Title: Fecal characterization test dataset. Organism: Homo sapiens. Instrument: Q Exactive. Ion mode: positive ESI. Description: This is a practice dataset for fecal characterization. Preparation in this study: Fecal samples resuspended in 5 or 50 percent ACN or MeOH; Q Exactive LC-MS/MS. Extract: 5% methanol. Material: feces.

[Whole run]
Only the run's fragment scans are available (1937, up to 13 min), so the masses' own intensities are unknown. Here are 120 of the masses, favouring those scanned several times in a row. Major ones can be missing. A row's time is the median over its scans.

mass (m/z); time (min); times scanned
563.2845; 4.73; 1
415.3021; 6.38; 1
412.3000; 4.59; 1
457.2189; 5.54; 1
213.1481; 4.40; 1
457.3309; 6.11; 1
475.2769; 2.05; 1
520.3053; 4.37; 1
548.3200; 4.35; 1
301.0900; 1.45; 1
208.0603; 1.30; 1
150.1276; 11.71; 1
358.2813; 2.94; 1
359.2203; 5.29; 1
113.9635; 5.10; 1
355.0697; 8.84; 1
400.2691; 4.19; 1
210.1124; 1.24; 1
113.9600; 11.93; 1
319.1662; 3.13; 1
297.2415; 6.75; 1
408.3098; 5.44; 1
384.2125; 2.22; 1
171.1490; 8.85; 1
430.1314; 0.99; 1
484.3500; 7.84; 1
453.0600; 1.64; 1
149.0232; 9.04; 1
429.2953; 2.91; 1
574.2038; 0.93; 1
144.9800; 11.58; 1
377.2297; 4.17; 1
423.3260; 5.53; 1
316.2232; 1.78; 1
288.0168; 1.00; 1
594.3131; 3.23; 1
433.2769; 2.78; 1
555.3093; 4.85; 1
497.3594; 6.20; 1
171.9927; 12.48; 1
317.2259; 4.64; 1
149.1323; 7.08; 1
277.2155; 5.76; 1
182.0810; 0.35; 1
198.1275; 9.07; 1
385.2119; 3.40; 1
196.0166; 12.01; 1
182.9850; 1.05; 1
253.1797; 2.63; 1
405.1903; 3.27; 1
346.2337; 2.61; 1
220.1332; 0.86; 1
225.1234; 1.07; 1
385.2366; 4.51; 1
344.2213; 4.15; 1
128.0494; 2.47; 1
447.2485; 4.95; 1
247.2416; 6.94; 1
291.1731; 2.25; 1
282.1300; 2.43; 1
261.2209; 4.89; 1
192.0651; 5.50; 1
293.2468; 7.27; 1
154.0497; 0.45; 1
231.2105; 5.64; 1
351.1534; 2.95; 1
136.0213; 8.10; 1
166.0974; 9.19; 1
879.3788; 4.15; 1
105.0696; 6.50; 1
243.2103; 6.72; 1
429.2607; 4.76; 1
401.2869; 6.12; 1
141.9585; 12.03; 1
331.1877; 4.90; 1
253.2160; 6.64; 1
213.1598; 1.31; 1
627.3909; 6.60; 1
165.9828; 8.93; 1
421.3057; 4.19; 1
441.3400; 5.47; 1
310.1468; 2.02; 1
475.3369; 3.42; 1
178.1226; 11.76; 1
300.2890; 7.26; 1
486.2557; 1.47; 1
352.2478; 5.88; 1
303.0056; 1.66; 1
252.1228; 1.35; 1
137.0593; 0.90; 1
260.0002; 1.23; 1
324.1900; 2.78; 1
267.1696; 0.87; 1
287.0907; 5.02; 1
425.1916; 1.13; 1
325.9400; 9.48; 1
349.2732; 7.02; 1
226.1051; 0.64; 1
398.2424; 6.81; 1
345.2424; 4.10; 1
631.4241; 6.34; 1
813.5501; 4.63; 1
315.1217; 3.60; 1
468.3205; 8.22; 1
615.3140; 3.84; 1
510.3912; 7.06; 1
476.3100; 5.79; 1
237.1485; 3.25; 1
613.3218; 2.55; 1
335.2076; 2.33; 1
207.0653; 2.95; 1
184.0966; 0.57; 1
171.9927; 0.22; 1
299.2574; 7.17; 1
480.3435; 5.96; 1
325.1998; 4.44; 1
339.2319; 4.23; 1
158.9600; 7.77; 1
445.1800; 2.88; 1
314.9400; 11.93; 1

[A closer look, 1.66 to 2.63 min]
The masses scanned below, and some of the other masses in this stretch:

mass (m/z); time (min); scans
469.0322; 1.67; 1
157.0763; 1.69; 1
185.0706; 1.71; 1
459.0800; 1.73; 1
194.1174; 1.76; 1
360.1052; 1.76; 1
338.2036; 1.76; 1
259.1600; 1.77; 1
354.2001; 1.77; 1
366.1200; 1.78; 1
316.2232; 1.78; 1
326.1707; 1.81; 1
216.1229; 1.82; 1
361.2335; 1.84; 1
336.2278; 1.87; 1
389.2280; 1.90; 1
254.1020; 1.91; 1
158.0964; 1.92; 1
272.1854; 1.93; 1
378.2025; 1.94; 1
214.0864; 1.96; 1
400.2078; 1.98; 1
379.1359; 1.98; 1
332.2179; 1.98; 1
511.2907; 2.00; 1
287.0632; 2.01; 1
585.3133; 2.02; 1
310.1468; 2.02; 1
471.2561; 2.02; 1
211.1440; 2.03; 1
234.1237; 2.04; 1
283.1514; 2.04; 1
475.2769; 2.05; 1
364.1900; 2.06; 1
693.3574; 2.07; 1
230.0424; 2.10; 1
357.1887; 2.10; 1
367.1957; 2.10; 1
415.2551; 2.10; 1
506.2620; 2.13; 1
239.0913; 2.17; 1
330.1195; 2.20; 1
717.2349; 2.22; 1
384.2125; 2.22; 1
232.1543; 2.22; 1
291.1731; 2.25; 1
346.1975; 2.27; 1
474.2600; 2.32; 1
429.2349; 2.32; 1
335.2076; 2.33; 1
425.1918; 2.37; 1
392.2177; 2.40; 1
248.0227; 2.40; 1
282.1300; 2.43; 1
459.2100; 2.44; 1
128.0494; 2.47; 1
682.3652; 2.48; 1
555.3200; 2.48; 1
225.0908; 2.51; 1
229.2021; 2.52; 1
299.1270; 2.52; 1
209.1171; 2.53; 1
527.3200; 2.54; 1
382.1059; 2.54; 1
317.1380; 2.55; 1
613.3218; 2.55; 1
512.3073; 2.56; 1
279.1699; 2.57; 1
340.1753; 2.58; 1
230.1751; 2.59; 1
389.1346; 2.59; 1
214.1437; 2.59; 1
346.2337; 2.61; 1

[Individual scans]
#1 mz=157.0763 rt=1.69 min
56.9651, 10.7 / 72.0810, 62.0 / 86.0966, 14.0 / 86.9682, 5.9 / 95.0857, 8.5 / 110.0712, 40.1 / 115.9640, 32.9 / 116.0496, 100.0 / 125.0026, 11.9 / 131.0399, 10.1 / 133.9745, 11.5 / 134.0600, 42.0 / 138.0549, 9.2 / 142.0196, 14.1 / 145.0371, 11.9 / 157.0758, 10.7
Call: Small ions: 116.0496 C8H6N+, 95.0857 C7H11+.

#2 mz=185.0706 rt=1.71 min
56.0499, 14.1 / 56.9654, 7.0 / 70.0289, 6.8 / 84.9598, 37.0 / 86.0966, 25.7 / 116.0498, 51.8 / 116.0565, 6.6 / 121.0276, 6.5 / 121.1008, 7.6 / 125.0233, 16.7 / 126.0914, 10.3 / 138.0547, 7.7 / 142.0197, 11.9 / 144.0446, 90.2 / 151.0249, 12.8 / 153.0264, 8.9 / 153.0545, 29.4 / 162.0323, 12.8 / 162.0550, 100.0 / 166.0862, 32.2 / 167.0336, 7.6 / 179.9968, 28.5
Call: Small ions: 121.1008 C9H13+, 116.0498 C8H6N+, 70.0289 C3H4NO+, 56.0499 C3H6N+.

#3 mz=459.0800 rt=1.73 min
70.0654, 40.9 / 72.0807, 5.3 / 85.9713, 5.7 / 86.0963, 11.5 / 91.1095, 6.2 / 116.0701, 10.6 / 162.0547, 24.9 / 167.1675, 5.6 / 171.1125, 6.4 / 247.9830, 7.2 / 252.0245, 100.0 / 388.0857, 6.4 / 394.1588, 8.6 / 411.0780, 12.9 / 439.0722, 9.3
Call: Losses from the precursor: CH4S to 411.0780. Small ions: 171.1125 C8H15N2O2+, 116.0701 C5H10NO2+, 86.0963 C5H12N+, 72.0807 C4H10N+, 70.0654 C4H8N+. Commonly read as 70.0654 (proline immonium), though other structures fit.

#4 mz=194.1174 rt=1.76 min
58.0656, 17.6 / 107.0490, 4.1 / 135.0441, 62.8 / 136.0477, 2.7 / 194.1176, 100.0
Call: Tentatively (4-carboxyphenyl)methyl-trimethylazanium, C[N+](C)(C)Cc1ccc(C(=O)O)cc1 or a related isomer (C11H16NO2, [M]+). (p = 0.52).
Peaks:
194.1176 = C11H16NO2+ (precursor)
135.0441 = C8H7O2+
107.0490 = C7H7O+
58.0656 = C3H8N+
Chance of each structure for C11H16NO2 [M]+:
0.35 (4-carboxyphenyl)methyl-trimethylazanium, C[N+](C)(C)Cc1ccc(C(=O)O)cc1
0.06 (3-carboxyphenyl)methyl-trimethylazanium, C[N+](C)(C)Cc1cccc(C(=O)O)c1
0.59 not listed

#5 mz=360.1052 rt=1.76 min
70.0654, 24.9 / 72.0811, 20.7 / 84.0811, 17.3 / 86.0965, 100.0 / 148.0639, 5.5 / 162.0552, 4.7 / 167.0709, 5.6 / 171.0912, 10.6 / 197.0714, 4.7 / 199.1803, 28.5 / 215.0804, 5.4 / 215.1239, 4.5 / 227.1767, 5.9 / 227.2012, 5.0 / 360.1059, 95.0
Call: Small ions: 171.0912 C11H11N2+, 167.0709 C9H11O3+, 86.0965 C5H12N+, 84.0811 C5H10N+, 72.0811 C4H10N+, 70.0654 C4H8N+. Commonly read as 86.0965 (leucine or isoleucine immonium), 84.0811 (lysine or pipecolate immonium), 70.0654 (proline immonium), though other structures fit.

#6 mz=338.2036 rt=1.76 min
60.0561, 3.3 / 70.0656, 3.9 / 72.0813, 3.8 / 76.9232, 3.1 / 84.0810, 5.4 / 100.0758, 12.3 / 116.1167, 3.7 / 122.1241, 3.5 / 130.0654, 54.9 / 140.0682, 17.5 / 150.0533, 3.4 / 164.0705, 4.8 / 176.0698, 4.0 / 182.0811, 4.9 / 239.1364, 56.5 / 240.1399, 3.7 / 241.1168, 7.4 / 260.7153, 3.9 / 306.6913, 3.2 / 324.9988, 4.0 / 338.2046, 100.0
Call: Ion C15H29N3NaO4+, likely [M+Na]+ of C15H29N3O4; structure open. (p = 0.90).
Peaks:
338.2046 = C15H29N3NaO4+ (precursor)
241.1168 = C9H18N2NaO4+
239.1364 = C10H20N2NaO3+
182.0811 = C9H12NO3+
176.0698 = C10H10NO2+
164.0705 = C9H10NO2+
150.0533 = C6H9NNaO2+
140.0682 = C5H11NNaO2+
130.0654 = C9H8N+
100.0758 = C5H10NO+
84.0810 = C5H10N+
72.0813 = C4H10N+
70.0656 = C4H8N+
Chance of each structure for C15H29N3O4 [M+Na]+:
0.41 CC(C)C(N)C(=O)NC(C(=O)NC(C(=O)O)C(C)C)C(C)C
0.59 not listed

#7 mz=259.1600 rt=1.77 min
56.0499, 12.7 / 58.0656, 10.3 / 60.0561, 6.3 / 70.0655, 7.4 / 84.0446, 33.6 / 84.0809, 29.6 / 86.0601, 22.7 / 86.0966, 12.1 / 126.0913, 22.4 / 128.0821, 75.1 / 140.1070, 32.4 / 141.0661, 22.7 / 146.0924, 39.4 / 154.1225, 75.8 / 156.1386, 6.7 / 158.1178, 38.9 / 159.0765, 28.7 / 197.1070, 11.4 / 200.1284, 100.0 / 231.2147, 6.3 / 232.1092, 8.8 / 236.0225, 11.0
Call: Small ions: 156.1386 C9H18NO+, 154.1225 C9H16NO+, 140.1070 C8H14NO+, 128.0821 C5H10N3O+, 126.0913 C7H12NO+, 86.0966 C5H12N+, 86.0601 C4H8NO+, 84.0809 C5H10N+, 84.0446 C4H6NO+, 70.0655 C4H8N+, 58.0656 C3H8N+, 56.0499 C3H6N+. Commonly read as 84.0809 (lysine or pipecolate immonium), 84.0446 (glutamate or glutamine fragment), though other structures fit.

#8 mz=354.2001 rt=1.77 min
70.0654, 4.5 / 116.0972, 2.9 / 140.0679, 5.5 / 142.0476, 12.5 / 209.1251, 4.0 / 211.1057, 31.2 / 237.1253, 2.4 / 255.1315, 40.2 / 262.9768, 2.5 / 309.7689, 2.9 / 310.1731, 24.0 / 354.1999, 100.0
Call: Ion C15H29N3NaO5+, likely [M+Na]+ of C15H29N3O5; structure open. (p = 0.96).
Peaks:
354.1999 = C15H29N3NaO5+ (precursor)
310.1731 = C13H25N3NaO4+
255.1315 = C10H20N2NaO4+
211.1057 = C8H16N2NaO3+
209.1251 = C9H18N2NaO2+
142.0476 = C4H9NNaO3+
140.0679 = C5H11NNaO2+
70.0654 = C4H8N+

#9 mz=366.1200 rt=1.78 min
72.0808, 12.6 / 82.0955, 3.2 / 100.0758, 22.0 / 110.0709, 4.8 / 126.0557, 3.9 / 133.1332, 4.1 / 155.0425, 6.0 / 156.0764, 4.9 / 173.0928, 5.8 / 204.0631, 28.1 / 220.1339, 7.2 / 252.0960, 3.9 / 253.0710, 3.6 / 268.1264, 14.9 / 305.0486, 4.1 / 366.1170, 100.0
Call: Small ions: 156.0764 C6H10N3O2+, 133.1332 C6H17N2O+, 110.0709 C5H8N3+, 100.0758 C5H10NO+, 72.0808 C4H10N+. Commonly read as 110.0709 (histidine immonium), though other structures fit.

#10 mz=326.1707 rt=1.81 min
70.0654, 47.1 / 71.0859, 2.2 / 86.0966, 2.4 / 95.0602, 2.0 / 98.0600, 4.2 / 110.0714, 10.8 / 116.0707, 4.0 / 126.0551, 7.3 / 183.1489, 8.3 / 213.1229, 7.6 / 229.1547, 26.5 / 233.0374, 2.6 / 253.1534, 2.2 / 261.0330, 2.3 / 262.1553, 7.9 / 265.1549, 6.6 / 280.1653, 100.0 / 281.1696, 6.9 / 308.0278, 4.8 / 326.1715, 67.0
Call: Ion C15H24N3O5+, likely [M+H]+ of C15H23N3O5; structure open. (p = 0.83).
Peaks:
326.1715 = C15H24N3O5+ (precursor)
280.1653 = C14H22N3O3+
265.1549 = C14H21N2O3+
262.1553 = C14H20N3O2+
229.1547 = C11H21N2O3+
213.1229 = C10H17N2O3+
183.1489 = C10H19N2O+
126.0551 = C6H8NO2+
116.0707 = C5H10NO2+
110.0714 = C5H8N3+
98.0600 = C5H8NO+
70.0654 = C4H8N+

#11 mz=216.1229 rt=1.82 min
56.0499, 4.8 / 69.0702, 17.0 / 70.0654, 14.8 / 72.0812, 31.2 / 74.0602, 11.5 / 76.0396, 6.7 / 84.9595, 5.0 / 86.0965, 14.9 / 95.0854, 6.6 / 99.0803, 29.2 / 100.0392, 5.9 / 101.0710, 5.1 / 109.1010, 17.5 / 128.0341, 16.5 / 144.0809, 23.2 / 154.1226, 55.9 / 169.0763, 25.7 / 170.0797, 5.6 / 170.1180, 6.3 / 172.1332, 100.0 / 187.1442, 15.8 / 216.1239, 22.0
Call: Ion C10H18NO4+, likely [M+H]+ of C10H17NO4; structure open. (p = 0.82).
Peaks:
216.1239 = C10H18NO4+ (precursor)
172.1332 = C9H18NO2+
170.1180 = C9H16NO2+
154.1226 = C9H16NO+
144.0809 = C10H10N+
128.0341 = C5H6NO3+
109.1010 = C8H13+
100.0392 = C4H6NO2+
99.0803 = C6H11O+
95.0854 = C7H11+
86.0965 = C5H12N+
76.0396 = C2H6NO2+
74.0602 = C3H8NO+
72.0812 = C4H10N+
70.0654 = C4H8N+
69.0702 = C5H9+
56.0499 = C3H6N+

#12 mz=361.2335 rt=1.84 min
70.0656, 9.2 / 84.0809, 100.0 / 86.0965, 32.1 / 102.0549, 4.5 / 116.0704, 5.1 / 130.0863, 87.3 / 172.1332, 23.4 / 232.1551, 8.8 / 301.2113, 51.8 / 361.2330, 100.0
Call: Ion C17H33N2O6+, likely [M+H]+ of C17H32N2O6; structure open. (p = 0.95). Likely class: Carboxylic acids and derivatives.
Peaks:
361.2330 = C17H33N2O6+ (precursor)
301.2113 = C15H29N2O4+
232.1551 = C11H22NO4+
172.1332 = C9H18NO2+
130.0863 = C6H12NO2+
116.0704 = C5H10NO2+
102.0549 = C4H8NO2+
86.0965 = C5H12N+
84.0809 = C5H10N+
70.0656 = C4H8N+

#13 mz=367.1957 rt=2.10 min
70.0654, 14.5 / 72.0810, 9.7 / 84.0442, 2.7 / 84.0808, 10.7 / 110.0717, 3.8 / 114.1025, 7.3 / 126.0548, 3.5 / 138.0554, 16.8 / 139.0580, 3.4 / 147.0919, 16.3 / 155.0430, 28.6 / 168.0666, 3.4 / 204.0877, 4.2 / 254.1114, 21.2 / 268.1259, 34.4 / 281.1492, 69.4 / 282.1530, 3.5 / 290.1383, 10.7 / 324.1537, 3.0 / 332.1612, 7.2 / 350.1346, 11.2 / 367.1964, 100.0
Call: Small ions: 147.0919 C9H11N2+, 138.0554 C7H8NO2+, 126.0548 C6H8NO2+, 114.1025 C5H12N3+, 84.0808 C5H10N+, 72.0810 C4H10N+, 70.0654 C4H8N+. Commonly read as 84.0808 (lysine or pipecolate immonium), 70.0654 (proline immonium), though other structures fit.

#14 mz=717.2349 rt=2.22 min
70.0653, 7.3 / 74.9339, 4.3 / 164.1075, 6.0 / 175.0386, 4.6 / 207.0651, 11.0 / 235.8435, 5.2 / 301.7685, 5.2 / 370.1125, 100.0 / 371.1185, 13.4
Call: Small ions: 164.1075 C10H14NO+, 70.0653 C4H8N+. Candidate ion formulas, none certain: C30H41N2O18+, score 0.16.

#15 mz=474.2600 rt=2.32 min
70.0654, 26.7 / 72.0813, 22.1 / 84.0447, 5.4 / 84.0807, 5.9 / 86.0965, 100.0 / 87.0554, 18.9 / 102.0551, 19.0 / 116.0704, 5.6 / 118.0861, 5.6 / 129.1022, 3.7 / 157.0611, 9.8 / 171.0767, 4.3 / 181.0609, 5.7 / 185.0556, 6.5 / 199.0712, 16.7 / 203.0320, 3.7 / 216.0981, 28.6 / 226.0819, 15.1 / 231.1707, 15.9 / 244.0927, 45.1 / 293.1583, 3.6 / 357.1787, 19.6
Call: Small ions: 157.0611 C6H9N2O3+, 118.0861 C5H12NO2+, 116.0704 C5H10NO2+, 102.0551 C4H8NO2+, 87.0554 C3H7N2O+, 86.0965 C5H12N+, 84.0807 C5H10N+, 84.0447 C4H6NO+, 72.0813 C4H10N+, 70.0654 C4H8N+. Commonly read as 86.0965 (leucine or isoleucine immonium), 70.0654 (proline immonium), though other structures fit.

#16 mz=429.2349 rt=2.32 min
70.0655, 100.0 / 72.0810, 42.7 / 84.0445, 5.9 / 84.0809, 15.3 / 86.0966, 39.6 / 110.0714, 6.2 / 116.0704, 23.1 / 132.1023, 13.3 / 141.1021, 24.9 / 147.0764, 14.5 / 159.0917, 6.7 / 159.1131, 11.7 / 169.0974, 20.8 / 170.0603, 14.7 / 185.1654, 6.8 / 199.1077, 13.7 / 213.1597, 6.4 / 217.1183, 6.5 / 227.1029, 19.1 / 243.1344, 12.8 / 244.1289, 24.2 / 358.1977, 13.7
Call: Small ions: 169.0974 C8H13N2O2+, 159.1131 C7H15N2O2+, 159.0917 C10H11N2+, 147.0764 C5H11N2O3+, 141.1021 C7H13N2O+, 132.1023 C6H14NO2+, 116.0704 C5H10NO2+, 110.0714 C5H8N3+, 86.0966 C5H12N+, 84.0809 C5H10N+, 84.0445 C4H6NO+, 72.0810 C4H10N+, 70.0655 C4H8N+. Commonly read as 86.0966 (leucine or isoleucine immonium), 84.0809 (lysine or pipecolate immonium), 70.0655 (proline immonium), though other structures fit.

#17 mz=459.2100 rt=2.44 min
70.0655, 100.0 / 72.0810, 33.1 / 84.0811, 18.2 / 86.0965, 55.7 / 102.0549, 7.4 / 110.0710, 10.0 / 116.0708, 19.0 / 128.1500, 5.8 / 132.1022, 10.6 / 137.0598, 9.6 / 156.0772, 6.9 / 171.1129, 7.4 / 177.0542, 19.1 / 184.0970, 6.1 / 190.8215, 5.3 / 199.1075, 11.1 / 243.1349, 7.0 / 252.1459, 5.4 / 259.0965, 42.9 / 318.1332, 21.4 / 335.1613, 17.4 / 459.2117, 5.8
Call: Small ions: 171.1129 C8H15N2O2+, 132.1022 C6H14NO2+, 116.0708 C5H10NO2+, 110.0710 C5H8N3+, 102.0549 C4H8NO2+, 86.0965 C5H12N+, 84.0811 C5H10N+, 72.0810 C4H10N+, 70.0655 C4H8N+. Commonly read as 86.0965 (leucine or isoleucine immonium), 84.0811 (lysine or pipecolate immonium), 70.0655 (proline immonium), though other structures fit.

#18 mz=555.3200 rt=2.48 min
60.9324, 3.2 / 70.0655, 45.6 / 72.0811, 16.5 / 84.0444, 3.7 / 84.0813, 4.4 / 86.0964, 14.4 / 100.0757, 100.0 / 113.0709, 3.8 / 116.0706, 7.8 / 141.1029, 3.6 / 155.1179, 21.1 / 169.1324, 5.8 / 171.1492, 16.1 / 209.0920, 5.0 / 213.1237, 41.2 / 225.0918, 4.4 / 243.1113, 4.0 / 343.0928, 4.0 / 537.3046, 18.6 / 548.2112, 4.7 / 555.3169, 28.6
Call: Small ions: 171.1492 C9H19N2O+, 155.1179 C8H15N2O+, 116.0706 C5H10NO2+, 100.0757 C5H10NO+, 86.0964 C5H12N+, 72.0811 C4H10N+, 70.0655 C4H8N+. Commonly read as 70.0655 (proline immonium), though other structures fit.

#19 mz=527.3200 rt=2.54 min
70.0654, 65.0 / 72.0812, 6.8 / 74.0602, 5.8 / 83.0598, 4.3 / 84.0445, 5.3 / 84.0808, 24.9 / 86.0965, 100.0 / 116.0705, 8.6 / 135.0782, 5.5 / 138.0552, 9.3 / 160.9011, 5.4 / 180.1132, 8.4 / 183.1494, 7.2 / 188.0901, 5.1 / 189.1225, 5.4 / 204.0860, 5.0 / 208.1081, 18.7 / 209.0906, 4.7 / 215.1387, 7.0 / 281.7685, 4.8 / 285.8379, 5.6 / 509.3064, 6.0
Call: Small ions: 138.0552 C7H8NO2+, 116.0705 C5H10NO2+, 86.0965 C5H12N+, 84.0808 C5H10N+, 84.0445 C4H6NO+, 74.0602 C3H8NO+, 72.0812 C4H10N+, 70.0654 C4H8N+. Commonly read as 86.0965 (leucine or isoleucine immonium), 84.0808 (lysine or pipecolate immonium), 70.0654 (proline immonium), though other structures fit. Candidate ion formulas, none certain: C27H44N4NaO5+, score 0.12.

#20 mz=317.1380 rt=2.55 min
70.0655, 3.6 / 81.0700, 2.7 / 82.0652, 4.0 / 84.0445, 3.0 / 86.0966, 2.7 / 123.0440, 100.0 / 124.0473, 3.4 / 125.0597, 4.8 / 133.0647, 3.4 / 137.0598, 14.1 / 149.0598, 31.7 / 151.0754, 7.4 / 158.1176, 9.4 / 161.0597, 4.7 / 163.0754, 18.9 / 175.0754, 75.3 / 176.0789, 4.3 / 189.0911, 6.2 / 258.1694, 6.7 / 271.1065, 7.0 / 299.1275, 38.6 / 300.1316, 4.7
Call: Ion formula C18H21O5+; adduct and structure open. (p = 1.00).
Peaks:
299.1275 = C18H19O4+
189.0911 = C12H13O2+
175.0754 = C11H11O2+
163.0754 = C10H11O2+
161.0597 = C10H9O2+
151.0754 = C9H11O2+
149.0598 = C9H9O2+
137.0598 = C8H9O2+
125.0597 = C7H9O2+
123.0440 = C7H7O2+

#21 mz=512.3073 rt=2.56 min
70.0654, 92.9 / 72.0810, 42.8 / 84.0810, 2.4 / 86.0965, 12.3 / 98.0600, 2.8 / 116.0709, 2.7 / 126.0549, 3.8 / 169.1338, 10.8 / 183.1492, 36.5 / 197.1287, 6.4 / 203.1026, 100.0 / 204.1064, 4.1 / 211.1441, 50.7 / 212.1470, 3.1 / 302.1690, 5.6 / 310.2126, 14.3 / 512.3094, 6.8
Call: Ion C24H42N5O7+, likely [M+H]+ of C24H41N5O7; structure open. (p = 1.00). Likely class: Polypeptides.
Peaks:
512.3094 = C24H42N5O7+ (precursor)
310.2126 = C16H28N3O3+
211.1441 = C11H19N2O2+
203.1026 = C8H15N2O4+
197.1287 = C10H17N2O2+
183.1492 = C10H19N2O+
169.1338 = C9H17N2O+
86.0965 = C5H12N+
72.0810 = C4H10N+
70.0654 = C4H8N+
Chance of each structure for C24H41N5O7 [M+H]+:
0.12 CC(C)CC(N)C(=O)N1CCCC1C(=O)NC(C(=O)N1CCCC1C(=O)NC(CO)C(=O)O)C(C)C (in silico)
0.88 not listed

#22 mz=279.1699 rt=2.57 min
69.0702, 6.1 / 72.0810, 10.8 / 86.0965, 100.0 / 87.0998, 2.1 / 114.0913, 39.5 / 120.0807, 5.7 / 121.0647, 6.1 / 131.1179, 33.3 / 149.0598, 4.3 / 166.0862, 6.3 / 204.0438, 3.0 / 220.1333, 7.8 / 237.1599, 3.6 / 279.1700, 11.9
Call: Ion formula C15H23N2O3+; adduct and structure open. (p = 1.00). Likely class: Carboxylic acids and derivatives.
Peaks:
279.1700 = C15H23N2O3+ (precursor)
220.1333 = C13H18NO2+
166.0862 = C9H12NO2+
149.0598 = C9H9O2+
131.1179 = C6H15N2O+
121.0647 = C8H9O+
120.0807 = C8H10N+
114.0913 = C6H12NO+
86.0965 = C5H12N+
72.0810 = C4H10N+
69.0702 = C5H9+

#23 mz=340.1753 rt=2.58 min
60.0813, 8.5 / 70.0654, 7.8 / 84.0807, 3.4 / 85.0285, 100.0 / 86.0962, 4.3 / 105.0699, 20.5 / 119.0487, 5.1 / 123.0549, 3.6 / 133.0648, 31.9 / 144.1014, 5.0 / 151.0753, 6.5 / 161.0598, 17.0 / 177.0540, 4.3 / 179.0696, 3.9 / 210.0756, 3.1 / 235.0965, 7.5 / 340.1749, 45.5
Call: Ion formula C17H26NO6+; adduct and structure open. (p = 1.00). Likely class: Fatty Acyls.
Peaks:
340.1749 = C17H26NO6+ (precursor)
235.0965 = C13H15O4+
177.0540 = C10H9O3+
161.0598 = C10H9O2+
151.0753 = C9H11O2+
144.1014 = C7H14NO2+
133.0648 = C9H9O+
119.0487 = C8H7O+
105.0699 = C8H9+
86.0962 = C5H12N+
85.0285 = C4H5O2+
70.0654 = C4H8N+
60.0813 = C3H10N+

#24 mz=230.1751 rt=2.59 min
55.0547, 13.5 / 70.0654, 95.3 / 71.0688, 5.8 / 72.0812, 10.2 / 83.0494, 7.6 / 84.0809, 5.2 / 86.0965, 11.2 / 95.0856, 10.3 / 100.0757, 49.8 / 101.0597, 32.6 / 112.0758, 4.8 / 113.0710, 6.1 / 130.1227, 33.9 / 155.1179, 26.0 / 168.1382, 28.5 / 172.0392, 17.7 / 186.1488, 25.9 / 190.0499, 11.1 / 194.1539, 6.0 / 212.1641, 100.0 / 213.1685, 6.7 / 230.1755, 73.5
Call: Ion formula C12H24NO3+; adduct and structure open. (p = 1.00).
Peaks:
230.1755 = C12H24NO3+ (precursor)
212.1641 = C12H22NO2+
194.1539 = C12H20NO+
186.1488 = C10H20NO2+
168.1382 = C10H18NO+
130.1227 = C7H16NO+
112.0758 = C6H10NO+
101.0597 = C5H9O2+
100.0757 = C5H10NO+
95.0856 = C7H11+
86.0965 = C5H12N+
84.0809 = C5H10N+
83.0494 = C5H7O+
72.0812 = C4H10N+
70.0654 = C4H8N+
55.0547 = C4H7+

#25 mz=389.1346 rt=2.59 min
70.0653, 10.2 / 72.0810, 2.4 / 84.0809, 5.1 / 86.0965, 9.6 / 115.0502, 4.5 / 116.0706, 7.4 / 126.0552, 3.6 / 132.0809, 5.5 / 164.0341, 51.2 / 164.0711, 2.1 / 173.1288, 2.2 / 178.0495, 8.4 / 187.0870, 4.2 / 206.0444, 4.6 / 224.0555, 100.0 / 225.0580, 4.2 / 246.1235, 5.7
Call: Ion C19H21N2O7+, likely [M+H]+ of C19H20N2O7; structure open. (p = 0.91). Likely class: Carboxylic acids and derivatives.
Peaks:
224.0555 = C10H10NO5+
206.0444 = C10H8NO4+
187.0870 = C11H11N2O+
178.0495 = C9H8NO3+
164.0341 = C8H6NO3+
132.0809 = C9H10N+
116.0706 = C5H10NO2+
115.0502 = C4H7N2O2+
86.0965 = C5H12N+
84.0809 = C5H10N+
70.0653 = C4H8N+

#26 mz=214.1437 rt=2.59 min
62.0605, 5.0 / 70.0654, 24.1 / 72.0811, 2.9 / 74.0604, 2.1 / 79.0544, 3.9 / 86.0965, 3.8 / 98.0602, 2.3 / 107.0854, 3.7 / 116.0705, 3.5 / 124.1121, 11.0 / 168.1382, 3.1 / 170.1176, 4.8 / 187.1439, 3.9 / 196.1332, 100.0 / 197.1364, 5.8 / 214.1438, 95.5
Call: Ion formula C11H20NO3+; adduct and structure open. (p = 0.99).
Peaks:
214.1438 = C11H20NO3+ (precursor)
196.1332 = C11H18NO2+
170.1176 = C9H16NO2+
124.1121 = C8H14N+
70.0654 = C4H8N+
62.0605 = C2H8NO+

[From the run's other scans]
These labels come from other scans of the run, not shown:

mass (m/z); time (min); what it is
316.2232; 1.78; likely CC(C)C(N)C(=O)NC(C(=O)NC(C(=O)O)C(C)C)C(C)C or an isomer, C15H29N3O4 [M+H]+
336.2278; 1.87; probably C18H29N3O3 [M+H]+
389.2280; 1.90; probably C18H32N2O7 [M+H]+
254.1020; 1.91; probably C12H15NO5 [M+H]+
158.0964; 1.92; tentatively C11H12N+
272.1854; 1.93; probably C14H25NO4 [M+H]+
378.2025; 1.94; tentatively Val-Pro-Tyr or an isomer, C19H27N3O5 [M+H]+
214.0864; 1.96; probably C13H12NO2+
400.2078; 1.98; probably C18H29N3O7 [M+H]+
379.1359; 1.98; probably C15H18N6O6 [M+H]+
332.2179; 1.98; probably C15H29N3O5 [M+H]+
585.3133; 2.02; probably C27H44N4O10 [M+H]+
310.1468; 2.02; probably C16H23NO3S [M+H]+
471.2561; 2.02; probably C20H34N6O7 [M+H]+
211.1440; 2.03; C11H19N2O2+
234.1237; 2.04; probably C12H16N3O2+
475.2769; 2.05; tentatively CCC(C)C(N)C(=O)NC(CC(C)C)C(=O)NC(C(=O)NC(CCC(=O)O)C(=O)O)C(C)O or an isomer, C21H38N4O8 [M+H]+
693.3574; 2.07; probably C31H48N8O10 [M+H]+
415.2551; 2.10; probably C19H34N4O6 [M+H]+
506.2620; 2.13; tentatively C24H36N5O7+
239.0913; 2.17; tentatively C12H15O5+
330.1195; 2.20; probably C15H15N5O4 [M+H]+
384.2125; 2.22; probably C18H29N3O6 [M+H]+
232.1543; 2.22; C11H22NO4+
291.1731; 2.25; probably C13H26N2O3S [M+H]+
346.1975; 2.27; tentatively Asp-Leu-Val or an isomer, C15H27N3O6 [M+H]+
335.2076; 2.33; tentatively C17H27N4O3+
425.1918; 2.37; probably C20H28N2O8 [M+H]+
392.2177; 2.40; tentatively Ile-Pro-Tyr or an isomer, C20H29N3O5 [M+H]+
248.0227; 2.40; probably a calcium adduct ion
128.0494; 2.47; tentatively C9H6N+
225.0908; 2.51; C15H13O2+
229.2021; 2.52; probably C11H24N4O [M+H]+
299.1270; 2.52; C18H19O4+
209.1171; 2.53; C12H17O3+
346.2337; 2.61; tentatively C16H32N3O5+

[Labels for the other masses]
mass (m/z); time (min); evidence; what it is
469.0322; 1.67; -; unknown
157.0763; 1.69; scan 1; unknown
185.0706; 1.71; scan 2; unknown
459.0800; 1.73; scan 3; unknown
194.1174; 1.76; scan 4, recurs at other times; tentatively (4-carboxyphenyl)methyl-trimethylazanium or an isomer, C11H16NO2 [M]+, usually a lab contaminant (perhaps background, or a peak's tail)
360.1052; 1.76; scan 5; unknown
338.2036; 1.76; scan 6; probably C15H29N3O4 [M+Na]+
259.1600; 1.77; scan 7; unknown
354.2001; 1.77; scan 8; probably C15H29N3O5 [M+Na]+
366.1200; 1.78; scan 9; unknown
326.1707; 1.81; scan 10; probably C15H23N3O5 [M+H]+
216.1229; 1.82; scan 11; probably C10H17NO4 [M+H]+
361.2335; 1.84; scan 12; probably C17H32N2O6 [M+H]+
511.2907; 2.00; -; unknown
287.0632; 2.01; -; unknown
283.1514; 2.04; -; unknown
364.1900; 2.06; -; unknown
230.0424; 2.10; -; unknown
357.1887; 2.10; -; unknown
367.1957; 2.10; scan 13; unknown
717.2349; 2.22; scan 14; unknown
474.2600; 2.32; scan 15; unknown
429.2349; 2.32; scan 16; unknown
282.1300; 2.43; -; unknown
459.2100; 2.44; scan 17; unknown
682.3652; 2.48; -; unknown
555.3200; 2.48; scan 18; unknown
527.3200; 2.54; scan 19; unknown
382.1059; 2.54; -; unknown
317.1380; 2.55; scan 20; C18H21O5+
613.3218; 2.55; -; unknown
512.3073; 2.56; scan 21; probably C24H41N5O7 [M+H]+
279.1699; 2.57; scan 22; C15H23N2O3+
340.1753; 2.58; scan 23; C17H26NO6+
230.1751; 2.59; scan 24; C12H24NO3+
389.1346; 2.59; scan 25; probably C19H20N2O7 [M+H]+
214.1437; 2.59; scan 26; C11H20NO3+